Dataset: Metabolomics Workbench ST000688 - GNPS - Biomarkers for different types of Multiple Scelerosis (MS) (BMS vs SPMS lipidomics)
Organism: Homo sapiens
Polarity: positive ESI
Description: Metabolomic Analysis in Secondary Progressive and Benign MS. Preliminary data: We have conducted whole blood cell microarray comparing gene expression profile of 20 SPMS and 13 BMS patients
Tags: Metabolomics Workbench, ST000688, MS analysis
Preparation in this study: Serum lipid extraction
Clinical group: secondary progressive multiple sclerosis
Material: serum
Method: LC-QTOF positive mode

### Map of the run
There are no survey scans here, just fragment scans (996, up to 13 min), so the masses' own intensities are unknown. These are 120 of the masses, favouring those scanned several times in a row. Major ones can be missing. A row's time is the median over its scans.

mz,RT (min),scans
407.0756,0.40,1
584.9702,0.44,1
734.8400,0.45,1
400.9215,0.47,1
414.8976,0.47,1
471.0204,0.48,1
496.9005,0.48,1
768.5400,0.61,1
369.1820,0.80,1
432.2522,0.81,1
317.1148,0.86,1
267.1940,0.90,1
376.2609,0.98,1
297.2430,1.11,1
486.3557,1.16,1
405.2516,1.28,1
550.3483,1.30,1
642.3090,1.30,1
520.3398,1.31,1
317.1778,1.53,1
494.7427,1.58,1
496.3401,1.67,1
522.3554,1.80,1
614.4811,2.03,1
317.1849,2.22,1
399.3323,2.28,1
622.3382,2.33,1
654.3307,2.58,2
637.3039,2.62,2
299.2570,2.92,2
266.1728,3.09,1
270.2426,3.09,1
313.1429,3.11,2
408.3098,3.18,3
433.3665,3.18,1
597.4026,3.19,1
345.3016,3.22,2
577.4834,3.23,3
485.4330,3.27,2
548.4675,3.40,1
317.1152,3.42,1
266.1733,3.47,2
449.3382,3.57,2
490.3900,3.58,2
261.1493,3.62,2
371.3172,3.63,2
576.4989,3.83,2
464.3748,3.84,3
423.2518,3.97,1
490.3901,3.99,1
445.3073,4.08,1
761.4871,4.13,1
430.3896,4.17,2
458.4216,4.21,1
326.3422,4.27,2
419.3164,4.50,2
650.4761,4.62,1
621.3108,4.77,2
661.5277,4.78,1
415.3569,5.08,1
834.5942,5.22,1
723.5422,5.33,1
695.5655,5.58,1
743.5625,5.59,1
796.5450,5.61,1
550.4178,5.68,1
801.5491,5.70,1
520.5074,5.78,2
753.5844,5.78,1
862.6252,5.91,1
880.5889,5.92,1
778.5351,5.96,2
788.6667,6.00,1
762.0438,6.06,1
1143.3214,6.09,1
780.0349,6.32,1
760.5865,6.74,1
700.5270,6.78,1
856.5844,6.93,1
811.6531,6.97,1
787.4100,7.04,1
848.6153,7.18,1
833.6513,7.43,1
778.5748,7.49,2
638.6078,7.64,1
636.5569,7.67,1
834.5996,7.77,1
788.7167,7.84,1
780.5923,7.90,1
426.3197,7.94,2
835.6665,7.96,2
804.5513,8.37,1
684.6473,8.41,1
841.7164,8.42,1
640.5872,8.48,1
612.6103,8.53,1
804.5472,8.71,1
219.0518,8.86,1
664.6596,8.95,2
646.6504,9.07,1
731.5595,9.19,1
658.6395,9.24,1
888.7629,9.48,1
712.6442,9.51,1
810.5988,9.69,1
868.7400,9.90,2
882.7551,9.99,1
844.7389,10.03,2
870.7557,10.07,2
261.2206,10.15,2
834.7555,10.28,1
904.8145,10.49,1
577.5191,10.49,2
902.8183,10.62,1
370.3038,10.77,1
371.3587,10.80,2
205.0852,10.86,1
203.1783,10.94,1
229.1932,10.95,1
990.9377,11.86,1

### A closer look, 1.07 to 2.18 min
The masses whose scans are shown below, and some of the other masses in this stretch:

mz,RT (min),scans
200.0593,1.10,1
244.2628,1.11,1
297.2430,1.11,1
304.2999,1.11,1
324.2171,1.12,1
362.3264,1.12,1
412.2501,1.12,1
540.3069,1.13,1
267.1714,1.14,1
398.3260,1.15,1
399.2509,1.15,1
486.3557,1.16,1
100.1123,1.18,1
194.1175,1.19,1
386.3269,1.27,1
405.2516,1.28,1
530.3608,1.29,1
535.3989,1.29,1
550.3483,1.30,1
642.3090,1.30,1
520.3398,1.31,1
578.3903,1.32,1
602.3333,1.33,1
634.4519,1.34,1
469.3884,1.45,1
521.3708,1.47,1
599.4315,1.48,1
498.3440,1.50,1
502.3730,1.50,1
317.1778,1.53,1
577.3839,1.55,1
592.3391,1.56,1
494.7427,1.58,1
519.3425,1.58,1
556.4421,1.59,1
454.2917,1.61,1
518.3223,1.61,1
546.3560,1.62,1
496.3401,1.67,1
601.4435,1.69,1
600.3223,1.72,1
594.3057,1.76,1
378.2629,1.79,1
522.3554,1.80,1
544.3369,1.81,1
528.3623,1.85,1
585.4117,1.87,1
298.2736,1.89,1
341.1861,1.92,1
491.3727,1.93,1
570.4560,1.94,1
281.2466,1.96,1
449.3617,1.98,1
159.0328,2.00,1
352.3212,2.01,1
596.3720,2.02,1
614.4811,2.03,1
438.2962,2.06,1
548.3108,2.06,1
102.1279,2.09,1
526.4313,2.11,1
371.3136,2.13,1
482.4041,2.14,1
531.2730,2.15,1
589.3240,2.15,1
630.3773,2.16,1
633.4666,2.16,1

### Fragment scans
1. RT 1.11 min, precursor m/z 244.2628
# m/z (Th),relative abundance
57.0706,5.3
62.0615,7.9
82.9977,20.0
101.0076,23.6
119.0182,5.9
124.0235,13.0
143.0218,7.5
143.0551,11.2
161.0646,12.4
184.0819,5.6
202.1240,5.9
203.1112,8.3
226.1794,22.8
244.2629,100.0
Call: Low-mass fragments fit 57.0706 C4H9+.

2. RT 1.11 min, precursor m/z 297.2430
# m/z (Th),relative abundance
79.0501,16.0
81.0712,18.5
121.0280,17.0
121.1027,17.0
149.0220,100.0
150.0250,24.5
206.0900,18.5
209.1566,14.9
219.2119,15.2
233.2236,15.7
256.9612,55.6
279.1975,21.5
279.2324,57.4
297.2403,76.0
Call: The ion is C18H33O3+.

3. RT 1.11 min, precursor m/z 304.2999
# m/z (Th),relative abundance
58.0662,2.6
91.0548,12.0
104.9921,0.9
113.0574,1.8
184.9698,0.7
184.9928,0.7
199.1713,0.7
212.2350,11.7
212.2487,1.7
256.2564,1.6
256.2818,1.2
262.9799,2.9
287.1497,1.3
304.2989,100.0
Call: Tentative composition C21H38N+. A better scan would help confirm this.

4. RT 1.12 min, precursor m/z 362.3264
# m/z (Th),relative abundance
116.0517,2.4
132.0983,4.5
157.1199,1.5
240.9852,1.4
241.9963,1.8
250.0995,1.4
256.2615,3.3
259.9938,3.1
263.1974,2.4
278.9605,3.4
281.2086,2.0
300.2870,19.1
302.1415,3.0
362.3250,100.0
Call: Tentative composition C20H44NO4+. A better scan would help confirm this.

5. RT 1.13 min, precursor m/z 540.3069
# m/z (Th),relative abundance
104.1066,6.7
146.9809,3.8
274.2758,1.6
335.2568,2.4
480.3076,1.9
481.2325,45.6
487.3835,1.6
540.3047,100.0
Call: Ion C26H48NNaO7P+, likely [M+Na]+ of C26H48NO7P; structure open. Class: Glycerophospholipids.
Peaks: m/z 540.3047 C26H48NNaO7P+ (precursor) | m/z 481.2325 C23H39NaO7P+ loss of C3H9N | m/z 146.9809 C2H5NaO4P+ | m/z 104.1066 C5H14NO+

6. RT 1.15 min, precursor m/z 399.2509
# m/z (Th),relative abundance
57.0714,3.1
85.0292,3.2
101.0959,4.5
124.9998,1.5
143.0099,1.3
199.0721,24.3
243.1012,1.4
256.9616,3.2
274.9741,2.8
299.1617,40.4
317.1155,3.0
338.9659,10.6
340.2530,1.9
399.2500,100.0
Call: [M+H]+ of C18H39O7P; a weak lead is Tri(butoxyethyl)phosphate, CCCCOCCOP(=O)(OCCOCCCC)OCCOCCCC or something close to it. Class: Organic phosphoric acids and derivatives. A better scan would help confirm this.
Peaks: m/z 399.2500 C18H40O7P+ (precursor) | m/z 299.1617 C12H28O6P+ loss of C6H12O | m/z 199.0721 C6H16O5P+ | m/z 101.0959 C6H13O+ | m/z 85.0292 C4H5O2+
Candidates for C18H39O7P [M+H]+, with the chance of each: Tri(butoxyethyl)phosphate, CCCCOCCOP(=O)(OCCOCCCC)OCCOCCCC 0.51 | tris[1-(2-methylpropoxy)ethyl] phosphate, CC(C)COC(C)OP(=O)(OC(C)OCC(C)C)OC(C)OCC(C)C 0.03 | not listed 0.46

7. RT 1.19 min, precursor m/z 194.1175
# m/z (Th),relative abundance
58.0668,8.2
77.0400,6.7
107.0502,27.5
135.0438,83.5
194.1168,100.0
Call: Tentative composition C11H16NO2+. The call may need more than this one scan.
Peaks: m/z 194.1168 C11H16NO2+ (precursor) | m/z 135.0438 C8H7O2+ loss of C3H9N

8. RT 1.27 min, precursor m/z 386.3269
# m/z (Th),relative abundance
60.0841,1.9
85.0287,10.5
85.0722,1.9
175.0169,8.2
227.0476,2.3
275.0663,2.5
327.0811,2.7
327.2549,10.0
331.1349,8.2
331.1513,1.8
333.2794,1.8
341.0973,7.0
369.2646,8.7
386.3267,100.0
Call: Tentative composition C22H44NO4+.

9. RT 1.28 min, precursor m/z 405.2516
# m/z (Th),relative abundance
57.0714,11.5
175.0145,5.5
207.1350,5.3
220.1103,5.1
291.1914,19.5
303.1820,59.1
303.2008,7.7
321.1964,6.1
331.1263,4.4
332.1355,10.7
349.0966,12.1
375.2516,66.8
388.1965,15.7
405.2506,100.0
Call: Tentative composition C21H33N4O4+. A better scan would help confirm this.

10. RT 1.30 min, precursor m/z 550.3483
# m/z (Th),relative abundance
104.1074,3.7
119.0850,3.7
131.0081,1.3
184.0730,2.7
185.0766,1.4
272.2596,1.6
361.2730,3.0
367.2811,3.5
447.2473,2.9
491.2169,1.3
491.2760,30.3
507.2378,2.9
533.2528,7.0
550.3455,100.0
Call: Neutral losses: C3H9N to 491.2760. Low-mass fragments fit 119.0850 C9H11+, 104.1074 C5H14NO+.

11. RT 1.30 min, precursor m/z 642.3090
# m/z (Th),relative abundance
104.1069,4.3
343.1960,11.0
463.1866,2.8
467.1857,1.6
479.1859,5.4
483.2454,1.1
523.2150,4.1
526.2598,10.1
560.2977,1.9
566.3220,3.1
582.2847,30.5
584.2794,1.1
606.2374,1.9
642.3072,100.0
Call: Neutral losses: C2H4O2 to 582.2847. Low-mass fragments fit 104.1069 C5H14NO+.

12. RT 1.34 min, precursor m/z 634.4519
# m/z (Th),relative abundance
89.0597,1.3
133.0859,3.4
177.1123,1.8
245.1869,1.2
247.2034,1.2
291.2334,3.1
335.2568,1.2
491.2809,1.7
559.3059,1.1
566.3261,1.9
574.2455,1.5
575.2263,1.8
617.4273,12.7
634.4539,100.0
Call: Tentatively Nonoxynol-9, CCCCCCCCCc1ccc(OCCOCCOCCOCCOCCOCCOCCOCCOCCO)cc1 (C33H60O10, [M+NH4]+). Class: Phenol ethers.
Peaks: m/z 634.4539 C33H64NO10+ (precursor) | m/z 617.4273 C33H61O10+ loss of NH3 | m/z 335.2568 C21H35O3+ | m/z 177.1123 C8H17O4+ | m/z 133.0859 C6H13O3+ | m/z 89.0597 C4H9O2+
Candidates for C33H60O10 [M+NH4]+, with the chance of each: Nonoxynol-9, CCCCCCCCCc1ccc(OCCOCCOCCOCCOCCOCCOCCOCCOCCO)cc1 0.61 | CCC(C)CCC(CC)c1ccc(OCCOCCOCCOCCOCCOCCOCCOCCOCCO)cc1 0.07 | CCC(C)CC(C)(CC)c1ccc(OCCOCCOCCOCCOCCOCCOCCOCCOCCO)cc1 0.06 | CCCCCCC(C)(C)c1ccc(OCCOCCOCCOCCOCCOCCOCCOCCOCCO)cc1 0.04 | not listed 0.22

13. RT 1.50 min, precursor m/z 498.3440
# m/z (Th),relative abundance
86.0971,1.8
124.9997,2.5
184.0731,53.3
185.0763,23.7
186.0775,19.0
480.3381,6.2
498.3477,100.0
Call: Tentative composition C24H51NO7P+. The selected precursor is its M+2 isotope peak.

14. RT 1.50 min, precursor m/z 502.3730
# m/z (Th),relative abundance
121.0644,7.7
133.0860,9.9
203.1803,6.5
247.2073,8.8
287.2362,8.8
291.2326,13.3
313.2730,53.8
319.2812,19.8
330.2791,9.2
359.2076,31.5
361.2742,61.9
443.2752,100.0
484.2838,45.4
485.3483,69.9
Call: Tentative composition C27H52NO7+.

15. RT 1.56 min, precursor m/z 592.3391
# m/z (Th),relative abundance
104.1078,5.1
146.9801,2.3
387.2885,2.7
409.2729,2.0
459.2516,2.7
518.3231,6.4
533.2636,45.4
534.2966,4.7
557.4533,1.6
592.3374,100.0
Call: A weak lead: LPC 22:5, C30H52NO7P, [M+Na]+.
Peaks: m/z 592.3374 C30H52NNaO7P+ (precursor) | m/z 533.2636 C27H43NaO7P+ loss of C3H9N | m/z 104.1078 C5H14NO+

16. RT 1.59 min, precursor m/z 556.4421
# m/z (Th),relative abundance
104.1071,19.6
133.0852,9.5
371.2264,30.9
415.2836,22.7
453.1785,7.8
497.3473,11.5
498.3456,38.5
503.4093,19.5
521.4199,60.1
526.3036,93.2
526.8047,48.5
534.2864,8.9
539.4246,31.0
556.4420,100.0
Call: The ion is C28H62NO9+. A better scan would help confirm this. Some main peaks are unassigned, so the spectrum may be mixed.

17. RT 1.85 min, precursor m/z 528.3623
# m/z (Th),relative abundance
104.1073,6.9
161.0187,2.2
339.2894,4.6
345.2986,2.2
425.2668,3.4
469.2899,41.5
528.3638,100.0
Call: Neutral losses: C3H9N to 469.2899. Low-mass fragments fit 104.1073 C5H14NO+. Often a marker: 104.1073 (choline); isomers are possible.

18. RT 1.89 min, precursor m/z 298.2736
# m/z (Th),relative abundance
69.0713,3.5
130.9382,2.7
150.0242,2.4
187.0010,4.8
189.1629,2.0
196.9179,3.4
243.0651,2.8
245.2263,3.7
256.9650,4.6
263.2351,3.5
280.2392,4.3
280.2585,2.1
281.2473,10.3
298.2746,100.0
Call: The ion is C18H36NO2+.

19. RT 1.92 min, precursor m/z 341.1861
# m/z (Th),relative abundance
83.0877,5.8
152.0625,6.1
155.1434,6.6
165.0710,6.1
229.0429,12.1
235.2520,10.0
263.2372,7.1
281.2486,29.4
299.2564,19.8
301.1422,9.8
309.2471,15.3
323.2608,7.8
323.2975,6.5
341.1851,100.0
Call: Low-mass fragments fit 155.1434 C10H19O+.

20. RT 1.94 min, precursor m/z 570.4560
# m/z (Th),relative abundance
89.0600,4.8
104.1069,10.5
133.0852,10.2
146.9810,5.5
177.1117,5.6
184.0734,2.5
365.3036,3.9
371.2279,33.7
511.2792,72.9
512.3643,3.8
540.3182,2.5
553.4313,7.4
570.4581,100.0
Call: Ion C29H64NO9+, likely [M+NH4]+ of C29H60O9; structure open.

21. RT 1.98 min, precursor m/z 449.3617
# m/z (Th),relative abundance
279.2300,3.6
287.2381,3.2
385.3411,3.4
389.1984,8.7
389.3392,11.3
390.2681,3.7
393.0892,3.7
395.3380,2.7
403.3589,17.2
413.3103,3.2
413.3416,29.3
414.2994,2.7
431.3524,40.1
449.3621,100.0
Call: The ion is C28H49O4+. A better scan would help confirm this.
Peaks: m/z 449.3621 C28H49O4+ (precursor) | m/z 431.3524 C28H47O3+ loss of H2O | m/z 413.3416 C28H45O2+ loss of 2 H2O | m/z 403.3589 C27H47O2+ loss of CH2O2 | m/z 389.3392 C26H45O2+ loss of C2H4O2 | m/z 287.2381 C20H31O+ loss of C8H18O3 | m/z 279.2300 C18H31O2+ loss of C10H18O2

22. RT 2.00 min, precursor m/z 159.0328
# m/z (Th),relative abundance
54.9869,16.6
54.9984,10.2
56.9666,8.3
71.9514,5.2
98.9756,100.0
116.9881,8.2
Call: Reads as inorganic or metal-containing ion.

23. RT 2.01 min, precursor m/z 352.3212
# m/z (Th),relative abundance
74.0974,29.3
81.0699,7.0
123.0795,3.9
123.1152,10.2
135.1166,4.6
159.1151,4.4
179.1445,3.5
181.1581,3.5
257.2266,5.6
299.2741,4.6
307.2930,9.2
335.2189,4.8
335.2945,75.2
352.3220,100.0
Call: The ion is C22H42NO2+. A better scan would help confirm this.
Peaks: m/z 352.3220 C22H42NO2+ (precursor) | m/z 335.2945 C22H39O2+ loss of NH3 | m/z 299.2741 C22H35+ loss of 2 H2O + NH3 | m/z 257.2266 C19H29+ | m/z 181.1581 C12H21O+ loss of C10H21NO | m/z 135.1166 C10H15+ | m/z 123.0795 C8H11O+ | m/z 81.0699 C6H9+

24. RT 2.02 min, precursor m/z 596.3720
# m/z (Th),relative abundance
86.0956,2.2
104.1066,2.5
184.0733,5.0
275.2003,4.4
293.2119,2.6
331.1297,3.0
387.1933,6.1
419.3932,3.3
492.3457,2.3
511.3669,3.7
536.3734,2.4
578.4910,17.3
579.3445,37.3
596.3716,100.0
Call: Neutral losses: NH3 to 579.3445. Low-mass fragments fit 104.1066 C5H14NO+, 86.0956 C5H12N+.

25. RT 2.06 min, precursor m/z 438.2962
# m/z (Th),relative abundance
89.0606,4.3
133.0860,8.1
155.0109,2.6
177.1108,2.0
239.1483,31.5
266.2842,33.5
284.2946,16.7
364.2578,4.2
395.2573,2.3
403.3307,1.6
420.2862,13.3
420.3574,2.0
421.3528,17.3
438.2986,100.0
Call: Tentative composition C21H45NO6P+.
Peaks: m/z 438.2986 C21H45NO6P+ (precursor) | m/z 420.2862 C21H43NO5P+ loss of H2O | m/z 395.2573 C19H40O6P+ loss of C2H5N | m/z 284.2946 C18H38NO+ loss of C3H7O5P | m/z 266.2842 C18H36N+ loss of C3H9O6P | m/z 155.0109 C3H8O5P+

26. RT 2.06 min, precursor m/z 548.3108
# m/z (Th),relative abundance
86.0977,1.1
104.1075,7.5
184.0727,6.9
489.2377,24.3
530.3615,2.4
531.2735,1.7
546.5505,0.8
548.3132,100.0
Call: Neutral losses: C3H9N to 489.2377. Low-mass fragments fit 104.1075 C5H14NO+. Often a marker: 104.1075 (choline); isomers are possible.

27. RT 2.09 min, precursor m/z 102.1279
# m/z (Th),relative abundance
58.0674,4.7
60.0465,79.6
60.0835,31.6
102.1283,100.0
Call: Tentative composition C6H16N+.

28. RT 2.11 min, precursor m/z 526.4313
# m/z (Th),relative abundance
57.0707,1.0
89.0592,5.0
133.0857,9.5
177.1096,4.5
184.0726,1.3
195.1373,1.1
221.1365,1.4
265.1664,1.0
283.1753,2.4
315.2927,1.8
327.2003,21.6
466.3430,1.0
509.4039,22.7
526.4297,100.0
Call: Ion C27H60NO8+, likely [M+NH4]+ of C27H56O8; structure open. Class: Organooxygen compounds.
Peaks: m/z 526.4297 C27H60NO8+ (precursor) | m/z 509.4039 C27H57O8+ loss of NH3 | m/z 327.2003 C14H31O8+ loss of C13H29N | m/z 283.1753 C12H27O7+ | m/z 195.1373 C12H19O2+ | m/z 57.0707 C4H9+

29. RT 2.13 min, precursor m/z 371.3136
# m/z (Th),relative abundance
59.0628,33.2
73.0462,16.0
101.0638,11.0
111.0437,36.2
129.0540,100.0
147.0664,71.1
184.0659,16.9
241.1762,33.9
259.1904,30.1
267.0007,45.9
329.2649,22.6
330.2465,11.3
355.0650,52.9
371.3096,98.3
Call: Ion C22H43O4+, likely [M+H]+ of C22H42O4; structure open.

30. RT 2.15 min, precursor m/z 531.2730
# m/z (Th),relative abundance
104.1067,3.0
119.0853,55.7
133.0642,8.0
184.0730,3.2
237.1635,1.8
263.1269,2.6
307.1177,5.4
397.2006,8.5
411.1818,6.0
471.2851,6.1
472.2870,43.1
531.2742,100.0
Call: Low-mass fragments fit 119.0853 C9H11+, 104.1067 C5H14NO+.

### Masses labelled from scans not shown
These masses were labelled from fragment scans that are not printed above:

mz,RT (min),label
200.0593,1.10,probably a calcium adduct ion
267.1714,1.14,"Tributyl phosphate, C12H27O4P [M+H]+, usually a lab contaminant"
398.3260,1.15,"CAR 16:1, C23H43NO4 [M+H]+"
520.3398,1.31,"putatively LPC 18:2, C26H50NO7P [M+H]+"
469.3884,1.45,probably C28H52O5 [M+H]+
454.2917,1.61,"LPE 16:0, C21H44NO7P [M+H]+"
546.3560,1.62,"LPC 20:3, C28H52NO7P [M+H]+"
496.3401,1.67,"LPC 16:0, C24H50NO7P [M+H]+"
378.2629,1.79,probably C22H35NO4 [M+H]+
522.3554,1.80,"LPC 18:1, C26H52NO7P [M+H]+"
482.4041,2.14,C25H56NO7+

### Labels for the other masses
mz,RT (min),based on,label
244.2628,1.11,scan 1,unassigned
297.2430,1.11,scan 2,probably C18H33O3+
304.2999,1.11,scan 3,tentatively C21H38N+
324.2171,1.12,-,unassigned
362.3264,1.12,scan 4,tentatively C20H44NO4+
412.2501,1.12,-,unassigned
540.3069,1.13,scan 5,probably C26H48NO7P [M+Na]+
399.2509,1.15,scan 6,"tentatively Tri(butoxyethyl)phosphate or an isomer, C18H39O7P [M+H]+, usually a lab contaminant"
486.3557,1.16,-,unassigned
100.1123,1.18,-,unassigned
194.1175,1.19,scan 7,tentatively C11H16NO2+
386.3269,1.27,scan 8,tentatively C22H44NO4+
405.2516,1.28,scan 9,tentatively C21H33N4O4+
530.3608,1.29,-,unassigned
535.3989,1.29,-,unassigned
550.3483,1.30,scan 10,unassigned
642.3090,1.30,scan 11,unassigned
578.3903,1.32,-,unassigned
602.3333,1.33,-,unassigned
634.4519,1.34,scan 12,"tentatively Nonoxynol-9, C33H60O10 [M+NH4]+, usually a lab contaminant"
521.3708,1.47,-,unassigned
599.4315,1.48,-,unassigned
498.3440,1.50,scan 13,perhaps an isotope peak of C24H51NO7P+
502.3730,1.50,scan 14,tentatively C27H52NO7+
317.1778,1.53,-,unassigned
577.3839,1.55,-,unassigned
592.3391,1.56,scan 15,"tentatively LPC 22:5, C30H52NO7P [M+Na]+"
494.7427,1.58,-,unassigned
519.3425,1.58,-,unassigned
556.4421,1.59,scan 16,probably C28H62NO9+ (the spectrum may be mixed)
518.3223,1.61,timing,probably [M+Na]+ of the molecule that gives 496.3401 (LPC 16:0)
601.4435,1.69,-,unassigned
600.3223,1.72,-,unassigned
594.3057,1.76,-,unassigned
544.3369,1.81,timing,probably [M+Na]+ of the molecule that gives 522.3554 (LPC 18:1)
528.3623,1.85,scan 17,unassigned
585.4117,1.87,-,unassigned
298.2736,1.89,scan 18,probably C18H36NO2+
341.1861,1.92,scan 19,unassigned
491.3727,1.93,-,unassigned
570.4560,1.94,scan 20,probably C29H60O9 [M+NH4]+
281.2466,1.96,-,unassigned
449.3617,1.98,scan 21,probably C28H49O4+
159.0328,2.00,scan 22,probably an inorganic or metal-containing ion
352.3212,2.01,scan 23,probably C22H42NO2+
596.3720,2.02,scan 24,unassigned
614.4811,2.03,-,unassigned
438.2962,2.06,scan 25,tentatively C21H45NO6P+
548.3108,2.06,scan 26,unassigned
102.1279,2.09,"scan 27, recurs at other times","tentatively C6H16N+ (perhaps background, or a peak's tail)"
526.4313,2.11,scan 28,probably C27H56O8 [M+NH4]+
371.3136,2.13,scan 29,probably C22H42O4 [M+H]+
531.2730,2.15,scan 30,unassigned
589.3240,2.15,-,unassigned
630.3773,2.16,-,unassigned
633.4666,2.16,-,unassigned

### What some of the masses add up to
- At 1.67 min, 2 masses probably come from one molecule, LPC 16:0 (C24H50NO7P): 496.3401 [M+H]+ and 518.3223 [M+Na]+.
- At 1.80 min, 2 masses probably come from one molecule, LPC 18:1 (C26H52NO7P): 522.3554 [M+H]+ and 544.3369 [M+Na]+.